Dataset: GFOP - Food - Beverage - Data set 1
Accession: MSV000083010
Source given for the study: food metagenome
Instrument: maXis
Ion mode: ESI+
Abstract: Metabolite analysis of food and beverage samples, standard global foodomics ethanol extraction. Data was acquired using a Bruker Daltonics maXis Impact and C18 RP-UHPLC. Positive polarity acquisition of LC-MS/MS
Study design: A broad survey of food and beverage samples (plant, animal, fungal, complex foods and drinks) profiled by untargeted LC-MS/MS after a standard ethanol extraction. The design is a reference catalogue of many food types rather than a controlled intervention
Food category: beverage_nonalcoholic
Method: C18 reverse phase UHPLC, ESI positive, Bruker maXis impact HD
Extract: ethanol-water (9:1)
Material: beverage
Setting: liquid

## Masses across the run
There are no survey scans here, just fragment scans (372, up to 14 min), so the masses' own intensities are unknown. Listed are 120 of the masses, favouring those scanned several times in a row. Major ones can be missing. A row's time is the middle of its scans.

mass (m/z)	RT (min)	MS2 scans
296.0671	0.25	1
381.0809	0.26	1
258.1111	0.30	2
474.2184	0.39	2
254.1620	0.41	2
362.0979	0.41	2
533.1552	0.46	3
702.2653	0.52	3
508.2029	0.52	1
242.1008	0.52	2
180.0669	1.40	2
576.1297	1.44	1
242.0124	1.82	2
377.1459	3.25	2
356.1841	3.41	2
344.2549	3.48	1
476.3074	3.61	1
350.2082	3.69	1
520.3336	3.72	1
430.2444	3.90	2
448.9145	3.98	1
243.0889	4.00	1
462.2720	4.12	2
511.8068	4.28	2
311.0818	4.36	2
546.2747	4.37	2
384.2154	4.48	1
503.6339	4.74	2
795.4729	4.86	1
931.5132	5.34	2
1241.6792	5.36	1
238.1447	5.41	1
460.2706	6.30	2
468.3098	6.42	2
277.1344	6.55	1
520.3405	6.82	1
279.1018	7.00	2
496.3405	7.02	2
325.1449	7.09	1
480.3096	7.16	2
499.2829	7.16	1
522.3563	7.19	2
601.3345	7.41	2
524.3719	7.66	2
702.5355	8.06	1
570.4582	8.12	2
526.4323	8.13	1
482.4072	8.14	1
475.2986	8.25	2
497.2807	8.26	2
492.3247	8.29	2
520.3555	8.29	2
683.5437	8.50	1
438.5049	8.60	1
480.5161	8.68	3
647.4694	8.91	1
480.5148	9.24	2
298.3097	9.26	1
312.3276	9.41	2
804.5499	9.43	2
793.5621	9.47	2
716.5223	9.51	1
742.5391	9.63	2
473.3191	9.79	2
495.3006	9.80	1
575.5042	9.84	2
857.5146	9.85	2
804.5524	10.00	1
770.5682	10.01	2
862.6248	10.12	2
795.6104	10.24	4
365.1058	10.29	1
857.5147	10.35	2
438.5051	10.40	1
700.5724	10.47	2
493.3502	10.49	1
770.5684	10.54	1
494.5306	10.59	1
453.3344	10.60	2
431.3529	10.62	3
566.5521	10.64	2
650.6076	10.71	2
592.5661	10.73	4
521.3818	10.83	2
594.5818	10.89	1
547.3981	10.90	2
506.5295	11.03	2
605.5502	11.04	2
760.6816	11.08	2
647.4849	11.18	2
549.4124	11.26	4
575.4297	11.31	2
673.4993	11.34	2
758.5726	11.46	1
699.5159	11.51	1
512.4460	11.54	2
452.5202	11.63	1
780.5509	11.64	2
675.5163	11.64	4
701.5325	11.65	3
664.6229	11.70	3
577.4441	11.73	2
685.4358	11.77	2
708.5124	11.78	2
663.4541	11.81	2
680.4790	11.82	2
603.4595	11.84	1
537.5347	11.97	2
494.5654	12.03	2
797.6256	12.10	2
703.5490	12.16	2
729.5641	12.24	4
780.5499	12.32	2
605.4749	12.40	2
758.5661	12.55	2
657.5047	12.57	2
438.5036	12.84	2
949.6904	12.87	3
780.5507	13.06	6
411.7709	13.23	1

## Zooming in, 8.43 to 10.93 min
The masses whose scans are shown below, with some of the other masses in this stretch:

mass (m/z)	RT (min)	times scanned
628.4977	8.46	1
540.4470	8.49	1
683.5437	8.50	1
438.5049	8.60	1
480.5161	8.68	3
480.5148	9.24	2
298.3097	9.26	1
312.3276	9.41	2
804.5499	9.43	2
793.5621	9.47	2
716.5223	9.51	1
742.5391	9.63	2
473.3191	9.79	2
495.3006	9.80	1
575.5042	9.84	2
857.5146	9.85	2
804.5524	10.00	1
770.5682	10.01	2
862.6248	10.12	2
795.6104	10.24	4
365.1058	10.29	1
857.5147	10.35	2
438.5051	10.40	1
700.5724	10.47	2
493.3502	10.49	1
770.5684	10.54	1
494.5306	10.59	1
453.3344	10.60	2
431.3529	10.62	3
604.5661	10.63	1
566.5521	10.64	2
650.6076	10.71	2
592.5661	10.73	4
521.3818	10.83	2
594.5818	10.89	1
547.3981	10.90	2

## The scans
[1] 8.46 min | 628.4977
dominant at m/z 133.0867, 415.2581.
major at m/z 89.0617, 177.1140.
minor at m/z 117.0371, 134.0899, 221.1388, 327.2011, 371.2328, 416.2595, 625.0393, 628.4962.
Ion C32H70NO10+, likely [M+NH4]+ of C32H66O10; structure open.
Possible structures for C32H66O10 [M+NH4]+ (probability): CCCCCCCCCCCCCCOCCOCCOCCOCCOCCOCCOCCOCCOCCO, p=29% | CCCCCCCCCCCCC(C)OCCOCCOCCOCCOCCOCCOCCOCCOCCO (in silico), p=4% | none of these, p=67%
Annotated peaks: 89.0617: C4H9O2+ | 133.0867: C6H13O3+ | 177.1140: C8H17O4+ | 221.1388: C10H21O5+ | 371.2328: C16H35O9+ | 415.2581: C18H39O10+

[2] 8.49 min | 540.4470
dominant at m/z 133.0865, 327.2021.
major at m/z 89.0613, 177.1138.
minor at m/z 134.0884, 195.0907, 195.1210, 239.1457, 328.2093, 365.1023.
Tentatively CCCCCCCCCCCCCCOCCOCCOCCOCCOCCOCCOCCO or a related isomer (C28H58O8, [M+NH4]+). Class: Organooxygen compounds.
Annotated peaks: 327.2021: C14H31O8+

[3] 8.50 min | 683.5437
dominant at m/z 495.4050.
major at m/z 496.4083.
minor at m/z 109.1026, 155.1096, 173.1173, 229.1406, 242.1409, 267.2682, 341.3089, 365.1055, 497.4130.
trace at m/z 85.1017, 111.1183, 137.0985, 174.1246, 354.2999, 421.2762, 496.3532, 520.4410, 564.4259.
Ion formula C38H76NaO8+; adduct and structure open. This scan alone may not settle the call.
Annotated peaks: 109.1026: C8H13+ | 173.1173: C9H17O3+ | 267.2682: C18H35O+ | 341.3089: C21H41O3+ | 495.4050: C28H56NaO5+

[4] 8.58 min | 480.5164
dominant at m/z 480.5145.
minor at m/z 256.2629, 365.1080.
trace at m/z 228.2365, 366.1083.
Tentative composition C32H66NO+.

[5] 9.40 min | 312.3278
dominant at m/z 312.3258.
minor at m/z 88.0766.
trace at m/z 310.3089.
Ion C20H42NO+, likely [M+H]+ of C20H41NO; structure open.
Annotated peaks: 88.0766: C4H10NO+ | 312.3258: C20H42NO+ (precursor)

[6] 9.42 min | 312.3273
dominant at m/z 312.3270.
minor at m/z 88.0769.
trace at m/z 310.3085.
Ion C20H42NO+, likely [M+H]+ of C20H41NO; structure open.
Annotated peaks: 88.0769: C4H10NO+ | 312.3270: C20H42NO+ (precursor)

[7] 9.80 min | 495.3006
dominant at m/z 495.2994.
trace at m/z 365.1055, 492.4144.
Tentative composition C33H39N2O2+. This scan alone may not settle the call.

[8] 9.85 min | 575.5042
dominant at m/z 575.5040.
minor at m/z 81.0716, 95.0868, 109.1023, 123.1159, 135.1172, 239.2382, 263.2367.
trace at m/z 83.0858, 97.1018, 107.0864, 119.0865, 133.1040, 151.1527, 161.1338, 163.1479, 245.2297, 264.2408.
Ion C37H67O4+, likely [M+H-H2O]+ of C37H68O5; structure open. Class: Glycerolipids.
Annotated peaks: 81.0716: C6H9+ | 83.0858: C6H11+ | 95.0868: C7H11+ | 97.1018: C7H13+ | 107.0864: C8H11+ | 109.1023: C8H13+ | 119.0865: C9H11+ | 135.1172: C10H15+ | 161.1338: C12H17+ | 163.1479: C12H19+ | 239.2382: C16H31O+ | 245.2297: C18H29+ | 263.2367: C18H31O+ | 575.5040: C37H67O4+ (precursor)

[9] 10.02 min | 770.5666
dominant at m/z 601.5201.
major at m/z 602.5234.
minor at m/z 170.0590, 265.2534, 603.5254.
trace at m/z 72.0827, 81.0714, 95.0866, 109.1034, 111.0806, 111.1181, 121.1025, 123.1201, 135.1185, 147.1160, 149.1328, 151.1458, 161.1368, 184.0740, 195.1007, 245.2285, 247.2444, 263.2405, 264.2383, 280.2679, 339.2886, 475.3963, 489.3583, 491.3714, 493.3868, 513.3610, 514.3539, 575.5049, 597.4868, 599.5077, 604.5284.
Ion C43H81NO8P+, likely [M+H]+ of C43H80NO8P; structure open. Class: Glycerophospholipids.
Possible structures for C43H80NO8P [M+H]+ (probability): PE-NMe2(18:2(9Z,12Z)/18:1(9Z)), CCCCCC=CCC=CCCCCCCCC(=O)OCC(COP(=O)(O)OCCN(C)C)OC(=O)CCCCCCCC=CCCCCCCCC, p=20% | none of these, p=80%
Annotated peaks: 170.0590: C4H13NO4P+ | 184.0740: C5H15NO4P+ | 265.2534: C18H33O+ | 489.3583: C30H49O5+ | 513.3610: C25H54O8P+

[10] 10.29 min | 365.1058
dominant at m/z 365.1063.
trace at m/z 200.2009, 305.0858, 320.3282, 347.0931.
Tentative composition C12H22NaO11+.

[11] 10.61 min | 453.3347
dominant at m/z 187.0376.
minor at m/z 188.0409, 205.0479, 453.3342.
Tentative composition C28H46NaO3+.
Possible structures for C28H46O3 [M+Na]+ (probability): Cc1c(O)cc2c(c1C=O)OC(C)(CCCC(C)CCCC(C)CCCC(C)C)CC2, p=11% | Cc1cc(O)c(C=O)c2c1OC(C)(CCCC(C)CCCC(C)CCCC(C)C)CC2, p=10% | CC(=O)c1c(O)ccc2c1OC(C)(CCCC(C)CCCC(C)CCCC(C)C)CC2, p=6% | CC(=O)c1cc2c(cc1O)OC(C)(CCCC(C)CCCC(C)CCCC(C)C)CC2, p=4% | none of these, p=69%
Annotated peaks: 187.0376: C9H8NaO3+ | 453.3342: C28H46NaO3+ (precursor)

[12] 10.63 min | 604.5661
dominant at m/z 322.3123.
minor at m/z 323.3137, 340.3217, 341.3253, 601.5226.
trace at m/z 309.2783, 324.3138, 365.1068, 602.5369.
Likely the lipid Cer 39:3;O2 (C39H73NO3, [M+H]+).
Annotated peaks: 322.3123: C21H40NO+ | 340.3217: C21H42NO2+

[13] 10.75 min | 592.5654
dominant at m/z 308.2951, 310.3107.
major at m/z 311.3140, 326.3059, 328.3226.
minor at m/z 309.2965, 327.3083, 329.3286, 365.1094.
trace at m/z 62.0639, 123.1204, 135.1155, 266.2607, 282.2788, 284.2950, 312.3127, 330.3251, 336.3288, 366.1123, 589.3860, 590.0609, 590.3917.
Tentatively 2-(octadecanoylamino)ethyl (Z)-octadec-9-enoate, CCCCCCCCC=CCCCCCCCC(=O)OCCNC(=O)CCCCCCCCCCCCCCCCC or a related isomer (C38H73NO3, [M+H]+). Class: Fatty Acyls.
Annotated peaks: 308.2951: C20H38NO+ | 310.3107: C20H40NO+ | 326.3059: C20H40NO2+ | 328.3226: C20H42NO2+

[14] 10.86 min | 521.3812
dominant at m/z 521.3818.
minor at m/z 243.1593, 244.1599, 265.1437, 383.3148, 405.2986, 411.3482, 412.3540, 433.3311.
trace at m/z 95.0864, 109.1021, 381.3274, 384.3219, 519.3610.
Tentative composition C29H54NaO6+.
Annotated peaks: 95.0864: C7H11+ | 109.1021: C8H13+ | 383.3148: C21H44NaO4+ | 405.2986: C23H42NaO4+ | 521.3818: C29H54NaO6+ (precursor)

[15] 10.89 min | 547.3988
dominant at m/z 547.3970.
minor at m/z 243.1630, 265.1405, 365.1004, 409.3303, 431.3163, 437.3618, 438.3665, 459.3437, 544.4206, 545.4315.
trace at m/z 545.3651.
Ion formula C31H56NaO6+; adduct and structure open. This scan alone may not settle the call.

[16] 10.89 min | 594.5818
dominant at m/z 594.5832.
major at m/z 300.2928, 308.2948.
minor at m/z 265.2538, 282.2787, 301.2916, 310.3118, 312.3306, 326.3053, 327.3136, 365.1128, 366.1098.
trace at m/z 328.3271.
Ranked ion formulas (unconfirmed): C38H76NO3+, score 0.80. The first would be C38H75NO3 as [M+H]+. Under C38H76NO3+: fragments: 326.3053 C20H40NO2+, 312.3306 C20H42NO+, 310.3118 C20H40NO+, 308.2948 C20H38NO+, 301.2916 C22H37+, 300.2928 C18H38NO2+, 282.2787 C18H36NO+, 265.2538 C18H33O+.

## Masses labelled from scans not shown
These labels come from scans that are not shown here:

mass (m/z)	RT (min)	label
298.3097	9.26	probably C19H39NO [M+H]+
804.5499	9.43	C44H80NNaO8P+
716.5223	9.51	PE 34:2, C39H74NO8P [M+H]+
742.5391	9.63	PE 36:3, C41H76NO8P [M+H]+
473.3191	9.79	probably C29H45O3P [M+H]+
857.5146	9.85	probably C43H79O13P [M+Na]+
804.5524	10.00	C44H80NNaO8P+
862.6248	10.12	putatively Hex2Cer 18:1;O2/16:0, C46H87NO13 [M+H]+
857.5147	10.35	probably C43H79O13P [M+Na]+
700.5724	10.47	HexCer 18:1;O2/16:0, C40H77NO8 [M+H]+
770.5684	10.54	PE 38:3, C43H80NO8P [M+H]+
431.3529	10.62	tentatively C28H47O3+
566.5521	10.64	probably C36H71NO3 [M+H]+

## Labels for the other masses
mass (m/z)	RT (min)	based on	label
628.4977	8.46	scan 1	probably C32H66O10 [M+NH4]+
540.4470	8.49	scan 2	tentatively CCCCCCCCCCCCCCOCCOCCOCCOCCOCCOCCOCCO or an isomer, C28H58O8 [M+NH4]+, usually a lab contaminant
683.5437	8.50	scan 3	probably C38H76NaO8+
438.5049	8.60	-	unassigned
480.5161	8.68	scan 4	tentatively C32H66NO+
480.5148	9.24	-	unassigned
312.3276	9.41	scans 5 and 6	probably C20H41NO [M+H]+
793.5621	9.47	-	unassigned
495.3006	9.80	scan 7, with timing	tentatively C33H39N2O2+, though it may just be [M+Na]+ of the molecule that gives 473.3191 (C29H45O3P)
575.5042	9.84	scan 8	probably C37H68O5 [M+H-H2O]+
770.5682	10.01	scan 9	probably C43H80NO8P [M+H]+
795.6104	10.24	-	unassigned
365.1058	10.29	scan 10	tentatively C12H22NaO11+
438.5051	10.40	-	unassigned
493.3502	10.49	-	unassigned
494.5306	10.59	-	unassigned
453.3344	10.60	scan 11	tentatively C28H46NaO3+
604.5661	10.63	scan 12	likely Cer 39:3;O2, C39H73NO3 [M+H]+
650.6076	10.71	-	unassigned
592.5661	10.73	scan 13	tentatively 2-(octadecanoylamino)ethyl (Z)-octadec-9-enoate or an isomer, C38H73NO3 [M+H]+
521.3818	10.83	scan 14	tentatively C29H54NaO6+
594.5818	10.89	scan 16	unassigned
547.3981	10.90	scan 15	probably C31H56NaO6+